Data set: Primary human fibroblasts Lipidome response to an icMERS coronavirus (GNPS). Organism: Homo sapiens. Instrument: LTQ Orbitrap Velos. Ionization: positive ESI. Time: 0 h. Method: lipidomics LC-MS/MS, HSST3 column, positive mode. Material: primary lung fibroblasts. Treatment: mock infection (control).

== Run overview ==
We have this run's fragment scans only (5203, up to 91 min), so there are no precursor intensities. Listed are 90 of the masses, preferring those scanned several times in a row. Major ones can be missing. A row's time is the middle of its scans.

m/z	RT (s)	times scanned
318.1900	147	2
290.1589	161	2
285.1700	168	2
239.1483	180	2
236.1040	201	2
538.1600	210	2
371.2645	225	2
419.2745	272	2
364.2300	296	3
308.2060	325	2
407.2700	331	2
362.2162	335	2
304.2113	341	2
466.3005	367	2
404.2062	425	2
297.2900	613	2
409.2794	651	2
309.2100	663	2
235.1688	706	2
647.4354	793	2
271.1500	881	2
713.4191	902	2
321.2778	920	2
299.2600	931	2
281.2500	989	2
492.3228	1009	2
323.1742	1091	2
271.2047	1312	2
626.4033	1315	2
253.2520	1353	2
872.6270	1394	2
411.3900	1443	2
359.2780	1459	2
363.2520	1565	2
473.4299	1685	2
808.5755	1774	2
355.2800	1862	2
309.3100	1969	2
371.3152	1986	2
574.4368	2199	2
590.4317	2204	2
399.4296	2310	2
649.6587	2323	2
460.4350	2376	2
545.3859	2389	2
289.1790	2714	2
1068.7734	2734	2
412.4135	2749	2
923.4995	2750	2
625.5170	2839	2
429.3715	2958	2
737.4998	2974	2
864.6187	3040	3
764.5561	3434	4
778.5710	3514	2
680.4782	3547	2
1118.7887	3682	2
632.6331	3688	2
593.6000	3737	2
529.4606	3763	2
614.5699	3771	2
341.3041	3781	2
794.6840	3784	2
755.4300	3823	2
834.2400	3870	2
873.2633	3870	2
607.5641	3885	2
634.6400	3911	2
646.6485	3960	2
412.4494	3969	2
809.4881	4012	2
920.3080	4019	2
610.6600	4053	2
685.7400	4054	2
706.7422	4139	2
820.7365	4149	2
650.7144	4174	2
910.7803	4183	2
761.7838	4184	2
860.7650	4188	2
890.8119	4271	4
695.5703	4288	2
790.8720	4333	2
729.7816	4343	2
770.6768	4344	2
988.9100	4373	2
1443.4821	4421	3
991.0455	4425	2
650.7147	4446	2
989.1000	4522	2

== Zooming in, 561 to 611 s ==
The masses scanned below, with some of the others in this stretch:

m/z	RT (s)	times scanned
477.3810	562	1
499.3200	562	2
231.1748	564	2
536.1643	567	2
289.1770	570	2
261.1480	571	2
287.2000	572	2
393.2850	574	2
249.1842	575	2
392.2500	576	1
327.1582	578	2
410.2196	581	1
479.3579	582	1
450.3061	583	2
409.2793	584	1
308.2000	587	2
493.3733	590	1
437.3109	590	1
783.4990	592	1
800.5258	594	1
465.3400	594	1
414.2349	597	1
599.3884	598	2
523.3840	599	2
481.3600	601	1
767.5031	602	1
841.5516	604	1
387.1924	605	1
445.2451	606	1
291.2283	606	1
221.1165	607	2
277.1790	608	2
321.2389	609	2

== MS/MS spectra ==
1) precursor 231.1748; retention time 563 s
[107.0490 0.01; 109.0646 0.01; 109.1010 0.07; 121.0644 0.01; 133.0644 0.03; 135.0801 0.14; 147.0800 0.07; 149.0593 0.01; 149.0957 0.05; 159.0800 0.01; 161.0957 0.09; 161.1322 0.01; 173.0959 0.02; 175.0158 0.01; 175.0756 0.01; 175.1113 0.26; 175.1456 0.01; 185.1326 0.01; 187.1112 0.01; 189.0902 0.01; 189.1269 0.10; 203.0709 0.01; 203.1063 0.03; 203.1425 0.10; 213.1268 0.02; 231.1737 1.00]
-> Composition C16H23O+; not identified further.
Assigned peaks:
- 231.1737 C16H23O+ precursor
- 203.1425 C14H19O+ (loss of C2H4)
- 189.1269 C13H17O+ (loss of C3H6)
- 175.1113 C12H15O+ (loss of C4H8)
- 173.0959 C12H13O+ (loss of C4H10)
- 161.0957 C11H13O+ (loss of C5H10)
- 149.0957 C10H13O+ (loss of C6H10)
- 147.0800 C10H11O+ (loss of C6H12)
- 135.0801 C9H11O+ (loss of C7H12)
- 133.0644 C9H9O+ (loss of C7H14)
- 109.1010 C8H13+
- 109.0646 C7H9O+
- 107.0490 C7H7O+

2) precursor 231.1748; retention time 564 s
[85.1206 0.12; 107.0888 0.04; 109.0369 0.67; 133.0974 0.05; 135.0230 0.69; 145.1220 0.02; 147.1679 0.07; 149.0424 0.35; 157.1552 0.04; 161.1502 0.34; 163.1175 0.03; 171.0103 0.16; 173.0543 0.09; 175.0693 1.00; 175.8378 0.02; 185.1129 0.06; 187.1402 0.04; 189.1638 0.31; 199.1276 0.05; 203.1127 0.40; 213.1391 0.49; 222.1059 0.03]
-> Composition C16H23O+; not identified further. A better scan would help confirm this. Some main peaks are unassigned, so the spectrum may be mixed.

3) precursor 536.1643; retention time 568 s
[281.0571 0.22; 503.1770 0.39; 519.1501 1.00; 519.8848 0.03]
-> Likely siloxane background ion. A better scan would help confirm this.

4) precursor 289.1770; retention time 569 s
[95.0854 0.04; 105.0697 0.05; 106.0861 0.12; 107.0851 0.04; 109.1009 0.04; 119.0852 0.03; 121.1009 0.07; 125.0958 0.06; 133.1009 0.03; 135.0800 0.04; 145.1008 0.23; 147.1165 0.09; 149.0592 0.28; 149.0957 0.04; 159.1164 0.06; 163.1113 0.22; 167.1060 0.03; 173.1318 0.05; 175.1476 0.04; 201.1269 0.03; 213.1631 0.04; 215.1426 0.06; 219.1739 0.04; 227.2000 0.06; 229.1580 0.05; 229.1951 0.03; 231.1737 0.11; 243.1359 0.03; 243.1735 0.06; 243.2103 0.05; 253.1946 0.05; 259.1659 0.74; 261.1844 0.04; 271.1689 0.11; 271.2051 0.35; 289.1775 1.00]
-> Neutral losses: CH2O to 259.1659. Small ions: 147.1165 C11H15+, 121.1009 C9H13+, 109.1009 C8H13+, 107.0851 C8H11+, 106.0861 C4H12NO2+, 105.0697 C8H9+, 95.0854 C7H11+.

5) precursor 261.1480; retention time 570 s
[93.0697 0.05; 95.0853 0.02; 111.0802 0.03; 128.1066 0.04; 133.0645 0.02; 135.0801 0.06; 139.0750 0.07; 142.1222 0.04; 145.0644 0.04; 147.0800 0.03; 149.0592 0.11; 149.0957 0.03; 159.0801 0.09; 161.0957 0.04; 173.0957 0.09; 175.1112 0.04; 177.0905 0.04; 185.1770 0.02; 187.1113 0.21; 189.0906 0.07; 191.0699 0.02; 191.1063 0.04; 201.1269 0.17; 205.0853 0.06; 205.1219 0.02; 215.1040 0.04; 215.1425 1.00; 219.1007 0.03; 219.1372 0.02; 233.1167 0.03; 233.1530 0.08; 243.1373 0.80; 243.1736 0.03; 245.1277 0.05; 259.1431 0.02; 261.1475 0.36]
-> Level 3: related to the [M+H-H2O]+ ion of parthenolide, C=C1C(=O)OC2C1CCC(C)=CCCC1(C)OC21, with +CH2O (+30.0106 Da). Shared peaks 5, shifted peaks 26. That gives C16H21O3+. The formula is firmer than the structure.
Assigned peaks:
- 261.1475 C16H21O3+ precursor
- 243.1373 C16H19O2+ (loss of H2O)
- 233.1530 C15H21O2+ (loss of CO)
- 233.1167 C14H17O3+ (loss of C2H4)
- 219.1372 C14H19O2+ (loss of C2H2O)
- 219.1007 C13H15O3+ (loss of C3H6)
- 215.1425 C15H19O+ (loss of CH2O2)
- 205.1219 C13H17O2+ (loss of C3H4O)
- 205.0853 C12H13O3+ (loss of C4H8)
- 201.1269 C14H17O+ (loss of C2H4O2)
- 191.1063 C12H15O2+ (loss of C4H6O)
- 191.0699 C11H11O3+ (loss of C5H10)
- 189.0906 C12H13O2+ (loss of C4H8O)
- 187.1113 C13H15O+ (loss of C3H6O2)
- 177.0905 C11H13O2+ (loss of C5H8O)
- 175.1112 C12H15O+ (loss of C4H6O2)
- 173.0957 C12H13O+ (loss of C4H8O2)
- 161.0957 C11H13O+
- 159.0801 C11H11O+
- 149.0957 C10H13O+
- 149.0592 C9H9O2+
- 147.0800 C10H11O+
- 135.0801 C9H11O+
- 133.0645 C9H9O+
- 111.0802 C7H11O+
- 95.0853 C7H11+
- 93.0697 C7H9+

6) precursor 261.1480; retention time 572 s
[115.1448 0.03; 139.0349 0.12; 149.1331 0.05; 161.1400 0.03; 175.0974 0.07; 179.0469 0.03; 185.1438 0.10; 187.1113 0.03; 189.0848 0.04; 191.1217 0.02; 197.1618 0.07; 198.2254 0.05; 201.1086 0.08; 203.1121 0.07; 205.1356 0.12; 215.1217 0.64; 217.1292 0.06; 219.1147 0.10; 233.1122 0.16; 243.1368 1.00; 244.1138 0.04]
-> Ion formula probably C16H21O3+. Some main peaks are unassigned, so the spectrum may be mixed.

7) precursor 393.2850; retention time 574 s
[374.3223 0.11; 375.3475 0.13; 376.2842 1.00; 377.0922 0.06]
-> Formula candidates: C21H37N4O3+, score 0.09.

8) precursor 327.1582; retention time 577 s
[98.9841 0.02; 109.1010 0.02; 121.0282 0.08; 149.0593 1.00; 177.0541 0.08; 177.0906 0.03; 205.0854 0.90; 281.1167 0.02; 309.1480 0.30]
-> Composition C20H23O4+; not identified further. Likely class: Organooxygen compounds.
Assigned peaks:
- 309.1480 C20H21O3+ (loss of H2O)
- 205.0854 C12H13O3+
- 177.0541 C10H9O3+
- 149.0593 C9H9O2+
- 121.0282 C7H5O2+

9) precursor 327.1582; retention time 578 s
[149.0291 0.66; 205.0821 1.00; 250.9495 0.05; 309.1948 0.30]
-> Ion formula probably C20H23O4+. A better scan would help confirm this. Some main peaks are unassigned, so the spectrum may be mixed.

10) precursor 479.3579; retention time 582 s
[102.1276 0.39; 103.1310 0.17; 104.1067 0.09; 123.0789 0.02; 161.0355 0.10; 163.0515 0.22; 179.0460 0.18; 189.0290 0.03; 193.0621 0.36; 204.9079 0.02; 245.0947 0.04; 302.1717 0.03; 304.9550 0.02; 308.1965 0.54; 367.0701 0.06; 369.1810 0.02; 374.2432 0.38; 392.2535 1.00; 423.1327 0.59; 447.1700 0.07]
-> Small ions: 104.1067 C5H14NO+, 102.1276 C6H16N+.

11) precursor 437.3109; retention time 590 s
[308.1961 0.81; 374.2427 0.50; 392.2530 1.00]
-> Ion formula probably C23H41N4O4+.
Assigned peaks:
- 392.2530 C21H34N3O4+ (loss of C2H7N)
- 374.2427 C21H32N3O3+
- 308.1961 C16H26N3O3+

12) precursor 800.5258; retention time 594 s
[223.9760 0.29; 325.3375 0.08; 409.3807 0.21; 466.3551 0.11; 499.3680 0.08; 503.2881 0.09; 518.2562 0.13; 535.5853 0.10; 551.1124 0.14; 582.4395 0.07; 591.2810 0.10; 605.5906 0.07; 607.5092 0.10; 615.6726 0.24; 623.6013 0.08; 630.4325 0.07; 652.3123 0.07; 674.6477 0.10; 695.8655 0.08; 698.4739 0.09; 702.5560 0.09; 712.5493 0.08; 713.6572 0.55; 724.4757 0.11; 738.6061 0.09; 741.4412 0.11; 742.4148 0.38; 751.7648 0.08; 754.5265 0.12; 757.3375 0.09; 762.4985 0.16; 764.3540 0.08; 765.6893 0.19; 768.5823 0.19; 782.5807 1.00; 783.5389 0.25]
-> Ion formula probably C42H70N7O8+. Another ion of the same compound would help confirm this. Some main peaks are unassigned, so the spectrum may be mixed.

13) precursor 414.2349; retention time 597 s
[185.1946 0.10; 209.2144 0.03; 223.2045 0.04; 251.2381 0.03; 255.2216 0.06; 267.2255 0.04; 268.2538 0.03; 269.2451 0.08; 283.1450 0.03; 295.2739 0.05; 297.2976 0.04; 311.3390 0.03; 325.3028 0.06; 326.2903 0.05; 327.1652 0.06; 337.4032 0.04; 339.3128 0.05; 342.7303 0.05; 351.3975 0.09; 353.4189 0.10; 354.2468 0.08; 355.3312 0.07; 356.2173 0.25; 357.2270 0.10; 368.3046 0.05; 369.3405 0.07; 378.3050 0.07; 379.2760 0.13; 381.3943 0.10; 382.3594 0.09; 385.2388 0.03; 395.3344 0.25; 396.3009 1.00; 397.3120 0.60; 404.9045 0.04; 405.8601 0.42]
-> Composition C21H33N3NaO4+; not identified further. Another ion of the same compound would help confirm this.

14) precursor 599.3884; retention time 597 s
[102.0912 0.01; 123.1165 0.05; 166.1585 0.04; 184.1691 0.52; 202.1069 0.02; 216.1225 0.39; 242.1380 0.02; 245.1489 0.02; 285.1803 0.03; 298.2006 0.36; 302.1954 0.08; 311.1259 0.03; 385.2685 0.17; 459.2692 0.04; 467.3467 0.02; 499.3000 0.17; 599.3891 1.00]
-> Formula candidates: C31H55N2O9+, score 0.21. Small ions: 166.1585 C11H20N+, 123.1165 C9H15+.

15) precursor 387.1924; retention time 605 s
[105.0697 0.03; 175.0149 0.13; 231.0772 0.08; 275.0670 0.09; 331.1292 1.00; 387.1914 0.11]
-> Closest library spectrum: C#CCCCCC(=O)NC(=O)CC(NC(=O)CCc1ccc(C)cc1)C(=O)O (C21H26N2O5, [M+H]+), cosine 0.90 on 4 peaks; too weak to name it. Formula candidates: C19H32O6P+, score 0.35. Neutral losses: C4H8 to 331.1292.

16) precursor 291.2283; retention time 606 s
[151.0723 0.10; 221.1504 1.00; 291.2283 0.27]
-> Formula candidates: C17H32NaO2+, score 0.09.

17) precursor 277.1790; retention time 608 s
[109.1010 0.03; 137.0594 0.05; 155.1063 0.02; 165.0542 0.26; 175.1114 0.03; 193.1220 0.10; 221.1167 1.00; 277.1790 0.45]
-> Composition C17H25O3+; not identified further.
Assigned peaks:
- 277.1790 C17H25O3+ precursor
- 221.1167 C13H17O3+ (loss of C4H8)
- 193.1220 C12H17O2+ (loss of C5H8O)
- 165.0542 C9H9O3+
- 137.0594 C8H9O2+

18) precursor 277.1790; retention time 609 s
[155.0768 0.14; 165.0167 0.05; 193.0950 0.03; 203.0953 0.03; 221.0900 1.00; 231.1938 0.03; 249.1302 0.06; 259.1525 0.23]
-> Ion formula probably C17H25O3+. Another ion of the same compound would help confirm this. Some main peaks are unassigned, so the spectrum may be mixed.

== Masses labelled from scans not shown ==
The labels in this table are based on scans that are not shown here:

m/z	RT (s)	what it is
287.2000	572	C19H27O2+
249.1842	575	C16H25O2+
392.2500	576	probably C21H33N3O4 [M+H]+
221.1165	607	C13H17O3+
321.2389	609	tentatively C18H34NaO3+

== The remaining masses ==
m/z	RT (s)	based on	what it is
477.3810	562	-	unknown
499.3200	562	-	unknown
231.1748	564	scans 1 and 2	C16H23O+
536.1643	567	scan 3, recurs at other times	probably a siloxane background ion (perhaps background, or a peak's tail)
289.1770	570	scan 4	unknown
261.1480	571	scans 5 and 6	C16H21O3+
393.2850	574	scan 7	unknown
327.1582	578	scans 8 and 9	C20H23O4+
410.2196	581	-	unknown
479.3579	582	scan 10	unknown
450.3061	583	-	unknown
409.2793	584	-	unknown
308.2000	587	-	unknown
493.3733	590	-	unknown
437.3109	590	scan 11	tentatively C23H41N4O4+
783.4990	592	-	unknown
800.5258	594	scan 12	tentatively C42H70N7O8+ (the spectrum may be mixed)
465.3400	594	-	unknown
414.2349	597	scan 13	probably C21H33N3NaO4+
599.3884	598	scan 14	unknown
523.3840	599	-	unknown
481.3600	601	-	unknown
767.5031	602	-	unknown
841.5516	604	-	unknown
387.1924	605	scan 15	unknown
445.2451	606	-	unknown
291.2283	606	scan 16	unknown
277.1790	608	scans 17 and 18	C17H25O3+